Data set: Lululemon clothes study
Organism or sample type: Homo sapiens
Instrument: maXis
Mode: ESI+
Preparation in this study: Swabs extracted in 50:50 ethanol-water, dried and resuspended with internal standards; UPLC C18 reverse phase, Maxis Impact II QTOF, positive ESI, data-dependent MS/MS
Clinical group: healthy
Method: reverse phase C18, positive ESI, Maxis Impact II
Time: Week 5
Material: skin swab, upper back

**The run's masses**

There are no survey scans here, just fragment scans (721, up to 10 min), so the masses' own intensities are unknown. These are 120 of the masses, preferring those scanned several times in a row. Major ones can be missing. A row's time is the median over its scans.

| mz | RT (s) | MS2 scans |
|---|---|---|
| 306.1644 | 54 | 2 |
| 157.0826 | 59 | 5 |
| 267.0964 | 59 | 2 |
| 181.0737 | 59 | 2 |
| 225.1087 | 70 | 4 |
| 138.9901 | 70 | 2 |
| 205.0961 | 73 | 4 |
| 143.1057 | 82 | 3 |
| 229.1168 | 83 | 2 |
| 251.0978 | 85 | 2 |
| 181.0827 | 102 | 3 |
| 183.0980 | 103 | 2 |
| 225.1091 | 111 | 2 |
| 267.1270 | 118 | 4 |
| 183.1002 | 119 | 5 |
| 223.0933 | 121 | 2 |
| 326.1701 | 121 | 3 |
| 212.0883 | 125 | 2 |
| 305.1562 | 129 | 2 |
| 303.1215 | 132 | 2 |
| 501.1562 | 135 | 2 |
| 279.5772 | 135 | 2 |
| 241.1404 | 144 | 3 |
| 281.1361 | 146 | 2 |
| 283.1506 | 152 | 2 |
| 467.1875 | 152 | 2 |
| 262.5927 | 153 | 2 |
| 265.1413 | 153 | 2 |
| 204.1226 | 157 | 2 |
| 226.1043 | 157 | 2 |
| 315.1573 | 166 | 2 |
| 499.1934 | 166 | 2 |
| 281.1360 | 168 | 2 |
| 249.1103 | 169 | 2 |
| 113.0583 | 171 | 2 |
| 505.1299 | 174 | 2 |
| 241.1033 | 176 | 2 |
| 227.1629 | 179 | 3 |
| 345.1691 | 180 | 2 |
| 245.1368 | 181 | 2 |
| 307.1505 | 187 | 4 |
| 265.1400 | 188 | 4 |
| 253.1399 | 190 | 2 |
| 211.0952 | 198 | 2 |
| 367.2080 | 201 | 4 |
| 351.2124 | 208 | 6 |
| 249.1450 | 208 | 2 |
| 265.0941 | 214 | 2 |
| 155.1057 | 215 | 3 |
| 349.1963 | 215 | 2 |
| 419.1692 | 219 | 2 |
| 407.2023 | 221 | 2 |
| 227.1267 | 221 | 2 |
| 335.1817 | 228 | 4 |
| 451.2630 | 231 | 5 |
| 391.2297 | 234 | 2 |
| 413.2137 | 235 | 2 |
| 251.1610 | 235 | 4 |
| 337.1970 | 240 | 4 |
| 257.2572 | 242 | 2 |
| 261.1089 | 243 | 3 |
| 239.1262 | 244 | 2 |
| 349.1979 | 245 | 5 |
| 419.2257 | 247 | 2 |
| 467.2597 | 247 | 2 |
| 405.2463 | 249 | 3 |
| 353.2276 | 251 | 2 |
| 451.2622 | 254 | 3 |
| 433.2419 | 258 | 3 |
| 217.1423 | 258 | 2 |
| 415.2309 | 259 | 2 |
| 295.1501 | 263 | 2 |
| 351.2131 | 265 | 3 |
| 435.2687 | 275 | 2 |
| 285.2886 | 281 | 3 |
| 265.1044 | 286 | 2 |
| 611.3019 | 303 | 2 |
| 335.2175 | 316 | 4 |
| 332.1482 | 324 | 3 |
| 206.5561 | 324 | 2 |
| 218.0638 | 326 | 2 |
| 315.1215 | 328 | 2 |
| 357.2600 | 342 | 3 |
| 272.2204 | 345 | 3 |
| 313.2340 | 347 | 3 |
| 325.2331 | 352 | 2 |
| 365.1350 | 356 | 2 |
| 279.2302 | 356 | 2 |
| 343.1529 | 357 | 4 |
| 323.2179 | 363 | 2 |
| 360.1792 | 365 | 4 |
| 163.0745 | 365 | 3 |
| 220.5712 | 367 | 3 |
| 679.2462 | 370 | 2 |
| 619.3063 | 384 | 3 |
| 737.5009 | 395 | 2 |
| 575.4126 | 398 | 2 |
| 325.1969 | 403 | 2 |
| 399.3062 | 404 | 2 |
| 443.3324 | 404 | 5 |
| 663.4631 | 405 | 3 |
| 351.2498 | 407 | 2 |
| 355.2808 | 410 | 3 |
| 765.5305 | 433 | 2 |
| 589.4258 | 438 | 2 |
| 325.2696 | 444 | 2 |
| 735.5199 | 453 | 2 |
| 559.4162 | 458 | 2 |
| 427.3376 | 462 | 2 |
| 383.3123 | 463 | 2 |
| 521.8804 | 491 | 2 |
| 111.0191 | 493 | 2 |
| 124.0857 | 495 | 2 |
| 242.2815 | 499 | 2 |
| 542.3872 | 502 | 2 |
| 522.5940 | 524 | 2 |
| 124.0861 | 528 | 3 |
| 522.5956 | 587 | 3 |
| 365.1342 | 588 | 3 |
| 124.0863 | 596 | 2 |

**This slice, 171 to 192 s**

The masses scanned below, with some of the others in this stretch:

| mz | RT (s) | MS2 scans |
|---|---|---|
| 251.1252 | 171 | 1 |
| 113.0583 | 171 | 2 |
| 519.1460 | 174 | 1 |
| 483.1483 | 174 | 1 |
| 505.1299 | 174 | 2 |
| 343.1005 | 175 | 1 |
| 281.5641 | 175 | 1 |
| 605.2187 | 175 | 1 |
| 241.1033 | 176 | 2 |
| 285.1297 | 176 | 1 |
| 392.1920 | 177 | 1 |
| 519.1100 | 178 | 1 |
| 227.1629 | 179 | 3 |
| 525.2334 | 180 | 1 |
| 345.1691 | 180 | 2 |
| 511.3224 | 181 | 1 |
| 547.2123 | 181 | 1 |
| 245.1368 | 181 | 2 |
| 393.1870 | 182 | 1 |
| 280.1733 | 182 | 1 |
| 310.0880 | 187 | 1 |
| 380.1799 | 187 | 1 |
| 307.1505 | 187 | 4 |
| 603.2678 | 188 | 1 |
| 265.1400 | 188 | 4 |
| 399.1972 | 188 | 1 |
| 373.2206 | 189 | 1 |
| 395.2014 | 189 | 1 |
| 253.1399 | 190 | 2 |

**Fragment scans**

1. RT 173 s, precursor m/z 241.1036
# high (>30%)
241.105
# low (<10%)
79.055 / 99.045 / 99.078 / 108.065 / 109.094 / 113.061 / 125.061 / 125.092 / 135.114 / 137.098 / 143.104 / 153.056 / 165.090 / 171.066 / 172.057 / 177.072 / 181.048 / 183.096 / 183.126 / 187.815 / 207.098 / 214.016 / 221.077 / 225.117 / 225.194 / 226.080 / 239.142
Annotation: Best ion formula, uncertain: C10H18NaO5+. This ion alone may not settle the call.

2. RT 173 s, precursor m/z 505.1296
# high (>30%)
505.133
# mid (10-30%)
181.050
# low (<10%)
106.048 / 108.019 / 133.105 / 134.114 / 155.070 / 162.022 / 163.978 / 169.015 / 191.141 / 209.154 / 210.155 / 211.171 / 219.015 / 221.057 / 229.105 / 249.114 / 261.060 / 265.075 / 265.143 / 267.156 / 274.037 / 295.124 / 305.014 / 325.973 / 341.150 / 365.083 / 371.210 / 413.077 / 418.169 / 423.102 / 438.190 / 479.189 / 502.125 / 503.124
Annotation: The ion is C22H26NaO12+. This ion alone may not settle the call.

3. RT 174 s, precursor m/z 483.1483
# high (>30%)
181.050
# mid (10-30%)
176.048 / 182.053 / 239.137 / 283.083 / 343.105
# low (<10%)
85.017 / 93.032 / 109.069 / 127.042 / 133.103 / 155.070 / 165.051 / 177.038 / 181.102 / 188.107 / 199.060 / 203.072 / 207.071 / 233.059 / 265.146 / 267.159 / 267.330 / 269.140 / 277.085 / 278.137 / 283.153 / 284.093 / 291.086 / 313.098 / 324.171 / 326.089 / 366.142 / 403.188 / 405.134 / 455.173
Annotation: Tentatively 4-Hydroxy-2-methoxyphenol 1-O-(6-O-syringoyl)glucoside, COc1cc(O)ccc1OC1OC(COC(=O)c2cc(OC)c(O)c(OC)c2)C(O)C(O)C1O or a related isomer (C22H26O12, [M+H]+). Confidence 0.51. Likely class: Tannins. A better scan would help confirm this.
Chance of each structure for C22H26O12 [M+H]+:
4-Hydroxy-2-methoxyphenol 1-O-(6-O-syringoyl)glucoside, COc1cc(O)ccc1OC1OC(COC(=O)c2cc(OC)c(O)c(OC)c2)C(O)C(O)C1O, p=0.19
COc1cc(OC2OC(COC(=O)c3cc(OC)c(O)c(OC)c3)C(O)C(O)C2O)ccc1O, p=0.16
other, p=0.65
Annotated peaks:
343.105: C15H19O9+
291.086: C15H15O6+
283.153: C15H23O5+
283.083: C13H15O7+
269.140: C14H21O5+
267.159: C15H23O4+
265.146: C15H21O4+
233.059: C16H9O2+
203.072: C12H11O3+
199.060: C9H11O5+
181.102: C14H13+
181.050: C9H9O4+
177.038: C6H9O6+
155.070: C8H11O3+
133.103: C10H13+
93.032: C6H5O+

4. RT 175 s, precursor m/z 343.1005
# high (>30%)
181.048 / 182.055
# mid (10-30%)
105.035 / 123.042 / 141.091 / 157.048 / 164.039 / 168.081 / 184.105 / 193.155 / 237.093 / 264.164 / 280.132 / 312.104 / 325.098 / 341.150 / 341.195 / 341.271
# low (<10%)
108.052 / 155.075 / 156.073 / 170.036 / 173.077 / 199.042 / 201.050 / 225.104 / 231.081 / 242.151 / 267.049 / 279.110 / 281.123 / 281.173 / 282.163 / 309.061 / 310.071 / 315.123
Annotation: Best ion formula, uncertain: C15H19O9+. A better scan would help confirm this. Much of the strong signal is not assigned to this ion.

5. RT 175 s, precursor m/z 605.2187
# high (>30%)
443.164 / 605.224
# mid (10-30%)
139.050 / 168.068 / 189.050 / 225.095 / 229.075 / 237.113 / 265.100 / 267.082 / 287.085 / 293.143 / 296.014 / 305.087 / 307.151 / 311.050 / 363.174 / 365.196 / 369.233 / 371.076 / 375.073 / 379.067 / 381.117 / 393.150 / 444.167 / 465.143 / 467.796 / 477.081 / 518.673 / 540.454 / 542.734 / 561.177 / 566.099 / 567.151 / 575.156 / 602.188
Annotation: Tentatively Lyoniresinol 9'-glucoside, COc1cc(C2c3c(cc(OC)c(O)c3OC)CC(CO)C2COC2OC(CO)C(O)C(O)C2O)cc(OC)c1O or a related isomer (C28H38O13, [M+Na]+). A better scan would help confirm this. Confidence 0.66.
Chance of each structure for C28H38O13 [M+Na]+:
Lyoniresinol 9'-glucoside, COc1cc(C2c3c(cc(OC)c(O)c3OC)CC(CO)C2COC2OC(CO)C(O)C(O)C2O)cc(OC)c1O, p=0.38
other, p=0.62
Annotated peaks:
605.224: C28H38NaO13+ precursor
443.164: C22H28NaO8+
237.113: C13H17O4+
225.095: C8H17O7+
189.050: C9H10NaO3+

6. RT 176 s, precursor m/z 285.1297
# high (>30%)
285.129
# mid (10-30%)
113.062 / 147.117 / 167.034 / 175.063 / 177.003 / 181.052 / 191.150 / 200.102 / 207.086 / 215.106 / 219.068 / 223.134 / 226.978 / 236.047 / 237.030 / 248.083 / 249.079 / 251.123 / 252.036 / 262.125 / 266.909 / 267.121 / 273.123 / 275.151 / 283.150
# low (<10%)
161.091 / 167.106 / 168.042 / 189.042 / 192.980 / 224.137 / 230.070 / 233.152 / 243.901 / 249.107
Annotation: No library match. No confident formula. Precursor loses H2O to 267.121, 2 H2O to 249.107.

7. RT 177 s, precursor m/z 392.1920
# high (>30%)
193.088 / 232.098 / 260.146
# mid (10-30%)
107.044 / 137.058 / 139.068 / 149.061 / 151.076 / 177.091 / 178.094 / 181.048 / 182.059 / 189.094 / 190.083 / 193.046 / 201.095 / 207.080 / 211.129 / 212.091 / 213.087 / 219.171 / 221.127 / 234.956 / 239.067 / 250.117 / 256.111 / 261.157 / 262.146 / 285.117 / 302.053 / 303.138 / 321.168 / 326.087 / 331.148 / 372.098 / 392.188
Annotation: Ion C18H26N5O5+, likely [M+H]+ of C18H25N5O5; structure open. Confidence 0.90. Likely class: Purine nucleosides. A better scan would help confirm this.
Chance of each structure for C18H25N5O5 [M+H]+:
CCCCCC(O)c1cnc2c3ncn(C4OC(CO)C(O)C4O)c3ncn12 (in silico), p=0.17
CCCCCC(O)C#Cc1nc(N)c2ncn(C3OC(CO)C(O)C3O)c2n1, p=0.10
other, p=0.73
Annotated peaks:
285.117: C11H17N4O5+
262.146: C15H20NO3+
261.157: C10H21N4O4+
239.067: C10H11N2O5+
232.098: C13H14NO3+
213.087: C9H13N2O4+
211.129: C7H19N2O5+
207.080: C15H11O+
190.083: C6H12N3O4+
182.059: C12H8NO+
177.091: C11H13O2+
151.076: C9H11O2+
149.061: C9H9O2+
107.044: C2H7N2O3+

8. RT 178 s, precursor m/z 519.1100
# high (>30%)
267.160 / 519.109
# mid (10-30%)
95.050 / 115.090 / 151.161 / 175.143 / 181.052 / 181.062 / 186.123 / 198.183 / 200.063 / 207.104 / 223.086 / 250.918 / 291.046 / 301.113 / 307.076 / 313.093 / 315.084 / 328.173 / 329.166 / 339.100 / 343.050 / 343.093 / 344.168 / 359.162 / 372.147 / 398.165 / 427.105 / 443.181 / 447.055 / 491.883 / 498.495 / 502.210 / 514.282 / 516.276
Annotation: Best ion formula, uncertain: C22H24NaO13+. This ion alone may not settle the call.

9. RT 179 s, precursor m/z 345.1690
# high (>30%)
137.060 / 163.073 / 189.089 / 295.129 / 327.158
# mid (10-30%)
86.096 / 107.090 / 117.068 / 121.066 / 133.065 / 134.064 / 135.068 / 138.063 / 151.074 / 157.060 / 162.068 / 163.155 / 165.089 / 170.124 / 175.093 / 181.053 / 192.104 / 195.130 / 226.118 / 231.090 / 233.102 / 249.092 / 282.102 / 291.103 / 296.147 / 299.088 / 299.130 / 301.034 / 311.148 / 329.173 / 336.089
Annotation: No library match. No confident formula. Precursor loses H2O to 327.158, C2H6O to 299.130. By mass alone: 163.155 C6H19N4O+, 86.096 C5H12N+.

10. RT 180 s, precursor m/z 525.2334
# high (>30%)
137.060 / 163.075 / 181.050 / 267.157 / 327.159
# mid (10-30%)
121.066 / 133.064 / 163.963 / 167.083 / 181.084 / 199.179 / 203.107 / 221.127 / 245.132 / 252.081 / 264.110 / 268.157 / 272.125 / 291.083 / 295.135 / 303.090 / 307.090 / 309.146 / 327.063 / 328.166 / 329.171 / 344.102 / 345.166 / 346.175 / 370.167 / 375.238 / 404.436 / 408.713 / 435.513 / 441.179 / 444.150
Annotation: Best ion formula, uncertain: C26H37O11+. Confidence 0.60.
Chance of each structure for C26H36O11 [M+H]+:
COc1cc(CC(CO)C(CO)Cc2ccc(OC3OC(CO)C(O)C(O)C3O)c(OC)c2)ccc1O, p=0.19
Secoisolariciresinol monoglucoside, COc1cc(CC(CO)C(COC2OC(CO)C(O)C(O)C2O)Cc2ccc(O)c(OC)c2)ccc1O, p=0.16
other, p=0.65
Annotated peaks:
441.179: C21H29O10+ (loss of C5H8O)
345.166: C20H25O5+
327.159: C20H23O4+
291.083: C15H15O6+
267.157: C15H23O4+
245.132: C19H17+
203.107: C13H15O2+
181.084: C10H13O3+
181.050: C9H9O4+
163.075: C10H11O2+
137.060: C8H9O2+
133.064: C9H9O+
121.066: C8H9O+

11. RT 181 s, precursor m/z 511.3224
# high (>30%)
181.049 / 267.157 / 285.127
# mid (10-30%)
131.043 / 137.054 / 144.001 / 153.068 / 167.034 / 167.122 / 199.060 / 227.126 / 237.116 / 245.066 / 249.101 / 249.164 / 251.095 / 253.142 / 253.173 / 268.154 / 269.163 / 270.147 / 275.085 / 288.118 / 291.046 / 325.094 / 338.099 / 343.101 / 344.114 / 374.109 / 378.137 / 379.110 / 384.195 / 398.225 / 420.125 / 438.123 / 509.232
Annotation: The ion is C26H48NaO8+. A better scan would help confirm this.

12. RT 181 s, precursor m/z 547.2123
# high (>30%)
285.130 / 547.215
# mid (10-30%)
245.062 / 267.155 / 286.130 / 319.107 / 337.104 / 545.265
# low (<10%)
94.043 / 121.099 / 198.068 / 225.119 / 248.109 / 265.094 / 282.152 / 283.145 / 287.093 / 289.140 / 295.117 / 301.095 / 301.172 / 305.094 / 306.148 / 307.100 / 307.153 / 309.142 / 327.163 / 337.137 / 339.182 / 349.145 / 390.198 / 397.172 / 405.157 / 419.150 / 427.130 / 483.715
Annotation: Best ion formula, uncertain: C26H36NaO11+. This ion alone may not settle the call. Confidence 0.59.
Annotated peaks:
547.215: C26H36NaO11+ precursor
405.157: C21H25O8+
337.104: C18H18NaO5+
301.095: C13H17O8+
289.140: C15H22NaO4+
287.093: C16H15O5+
267.155: C13H24NaO4+
265.094: C10H17O8+

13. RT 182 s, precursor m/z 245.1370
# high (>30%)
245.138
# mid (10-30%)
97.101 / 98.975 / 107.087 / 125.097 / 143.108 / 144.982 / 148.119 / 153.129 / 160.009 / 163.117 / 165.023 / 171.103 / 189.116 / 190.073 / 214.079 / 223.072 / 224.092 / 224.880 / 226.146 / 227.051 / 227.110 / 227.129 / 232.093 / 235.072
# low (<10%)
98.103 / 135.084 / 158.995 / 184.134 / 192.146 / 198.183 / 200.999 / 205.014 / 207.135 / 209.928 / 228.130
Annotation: Best ion formula, uncertain: C12H21O5+. A better scan would help confirm this.

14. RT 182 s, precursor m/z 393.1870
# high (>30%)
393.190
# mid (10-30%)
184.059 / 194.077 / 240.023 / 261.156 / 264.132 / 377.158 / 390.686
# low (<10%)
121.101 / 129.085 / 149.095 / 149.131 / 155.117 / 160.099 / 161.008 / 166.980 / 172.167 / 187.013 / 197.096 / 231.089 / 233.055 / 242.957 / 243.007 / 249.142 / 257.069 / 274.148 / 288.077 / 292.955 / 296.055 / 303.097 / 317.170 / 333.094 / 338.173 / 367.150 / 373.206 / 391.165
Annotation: Best ion formula, uncertain: C19H30NaO7+. This ion alone may not settle the call.

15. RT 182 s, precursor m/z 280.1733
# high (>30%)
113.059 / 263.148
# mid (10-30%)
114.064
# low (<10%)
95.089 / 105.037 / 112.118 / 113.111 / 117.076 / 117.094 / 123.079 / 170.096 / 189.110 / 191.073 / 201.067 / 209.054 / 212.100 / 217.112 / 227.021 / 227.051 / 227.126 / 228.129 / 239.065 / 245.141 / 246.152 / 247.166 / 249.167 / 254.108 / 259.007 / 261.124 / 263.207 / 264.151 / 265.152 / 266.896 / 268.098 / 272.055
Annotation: Best ion formula, uncertain: C12H26NO6+. A better scan would help confirm this. Confidence 0.75.
Annotated peaks:
263.148: C12H23O6+ (loss of NH3)
245.141: C12H21O5+ (loss of H2O + NH3)
227.126: C12H19O4+ (loss of 2 H2O + NH3)
189.110: C9H17O4+ (loss of C3H9NO2)
123.079: C8H11O+
113.059: C6H9O2+

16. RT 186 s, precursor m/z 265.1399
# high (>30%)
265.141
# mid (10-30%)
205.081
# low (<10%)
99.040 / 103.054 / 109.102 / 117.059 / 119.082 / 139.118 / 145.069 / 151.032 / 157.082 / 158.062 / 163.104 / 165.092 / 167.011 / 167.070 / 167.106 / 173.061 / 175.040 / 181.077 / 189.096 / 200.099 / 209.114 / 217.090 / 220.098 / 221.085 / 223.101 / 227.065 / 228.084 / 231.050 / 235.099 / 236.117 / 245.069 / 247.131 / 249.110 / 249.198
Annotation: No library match. No confident formula. Precursor loses H2O to 247.131, C6H10O4 to 119.082. By mass alone: 109.102 C8H13+.

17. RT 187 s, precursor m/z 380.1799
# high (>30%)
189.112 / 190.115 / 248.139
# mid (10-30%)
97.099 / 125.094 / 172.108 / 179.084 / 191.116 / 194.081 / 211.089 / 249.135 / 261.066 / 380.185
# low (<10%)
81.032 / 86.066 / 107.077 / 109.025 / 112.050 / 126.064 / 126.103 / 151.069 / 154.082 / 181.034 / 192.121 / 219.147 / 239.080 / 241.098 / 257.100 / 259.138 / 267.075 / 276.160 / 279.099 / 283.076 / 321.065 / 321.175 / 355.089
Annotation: Likely CCCCCC(=O)Cc1cnc2ccn(C3OC(CO)C(O)C3O)c(=O)n12 (C18H25N3O6, [M+H]+). Confidence 0.71. Likely class: Pyrimidine nucleosides. A better scan would help confirm this.
Chance of each structure for C18H25N3O6 [M+H]+:
CCCCCC(=O)Cc1cnc2ccn(C3OC(CO)C(O)C3O)c(=O)n12, p=0.71
other, p=0.29
Annotated peaks:
380.185: C18H26N3O6+ precursor
279.099: C13H15N2O5+
276.160: C16H22NO3+
267.075: C15H11N2O3+
257.100: C12H17O6+
249.135: C11H21O6+
248.139: C13H18N3O2+ (piece *n1ccc2ncc(CC(=O)CCCCC)n2c1=O)
194.081: C10H12NO3+
189.112: C9H17O4+
172.108: C7H14N3O2+
154.082: C3H12N3O4+
126.103: C6H12N3+
112.050: C4H6N3O+

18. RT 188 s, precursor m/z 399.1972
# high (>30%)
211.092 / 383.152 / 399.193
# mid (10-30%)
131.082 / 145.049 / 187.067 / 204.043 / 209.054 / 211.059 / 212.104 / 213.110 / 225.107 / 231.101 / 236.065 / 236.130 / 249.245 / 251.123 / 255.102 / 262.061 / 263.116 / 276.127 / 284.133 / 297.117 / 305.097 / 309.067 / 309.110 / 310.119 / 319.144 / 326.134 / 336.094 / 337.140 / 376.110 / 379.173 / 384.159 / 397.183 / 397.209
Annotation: Best ion formula, uncertain: C18H32NaO8+. This ion alone may not settle the call. Much of the strong signal is not assigned to this ion.

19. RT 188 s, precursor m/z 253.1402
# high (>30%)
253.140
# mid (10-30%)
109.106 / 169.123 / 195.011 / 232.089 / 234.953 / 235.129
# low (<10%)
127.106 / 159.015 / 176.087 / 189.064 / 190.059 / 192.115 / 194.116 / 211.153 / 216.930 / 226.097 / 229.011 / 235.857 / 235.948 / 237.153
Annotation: Best ion formula, uncertain: C12H22NaO4+. A better scan would help confirm this.

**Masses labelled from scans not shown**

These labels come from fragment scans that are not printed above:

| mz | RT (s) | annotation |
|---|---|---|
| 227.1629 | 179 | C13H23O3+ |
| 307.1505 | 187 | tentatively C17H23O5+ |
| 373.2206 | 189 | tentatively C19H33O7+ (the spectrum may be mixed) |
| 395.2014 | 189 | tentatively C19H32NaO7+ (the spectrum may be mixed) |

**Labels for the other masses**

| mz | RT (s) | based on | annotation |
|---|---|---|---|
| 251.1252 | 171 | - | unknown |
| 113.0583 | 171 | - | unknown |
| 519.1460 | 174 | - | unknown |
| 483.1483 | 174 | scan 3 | tentatively 4-Hydroxy-2-methoxyphenol 1-O-(6-O-syringoyl)glucoside or an isomer, C22H26O12 [M+H]+ |
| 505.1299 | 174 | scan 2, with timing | probably [M+Na]+ of the molecule that gives 483.1483 (C22H26O12) |
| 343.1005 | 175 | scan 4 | tentatively C15H19O9+ (the spectrum may be mixed) |
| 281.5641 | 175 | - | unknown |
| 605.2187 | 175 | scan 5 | tentatively Lyoniresinol 9'-glucoside or an isomer, C28H38O13 [M+Na]+ |
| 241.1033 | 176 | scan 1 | tentatively C10H18NaO5+ |
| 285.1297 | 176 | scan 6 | unknown |
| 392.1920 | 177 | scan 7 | probably C18H25N5O5 [M+H]+ |
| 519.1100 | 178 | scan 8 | tentatively C22H24NaO13+ |
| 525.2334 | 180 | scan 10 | tentatively C26H37O11+ |
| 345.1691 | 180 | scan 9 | unknown |
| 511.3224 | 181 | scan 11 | probably C26H48NaO8+ |
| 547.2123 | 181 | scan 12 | tentatively C26H36NaO11+ |
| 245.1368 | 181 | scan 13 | tentatively C12H21O5+ |
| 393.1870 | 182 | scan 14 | tentatively C19H30NaO7+ |
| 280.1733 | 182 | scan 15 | tentatively C12H26NO6+ |
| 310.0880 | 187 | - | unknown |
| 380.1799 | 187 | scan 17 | likely CCCCCC(=O)Cc1cnc2ccn(C3OC(CO)C(O)C3O)c(=O)n12, C18H25N3O6 [M+H]+ |
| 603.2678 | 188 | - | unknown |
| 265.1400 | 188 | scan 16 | unknown |
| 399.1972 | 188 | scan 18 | tentatively C18H32NaO8+ (the spectrum may be mixed) |
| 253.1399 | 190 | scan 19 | tentatively C12H22NaO4+ |

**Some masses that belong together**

- At 174 s, 2 masses probably come from one molecule, tentatively 4-Hydroxy-2-methoxyphenol 1-O-(6-O-syringoyl)glucoside or an isomer (C22H26O12): 483.1483 [M+H]+ and 505.1299 [M+Na]+.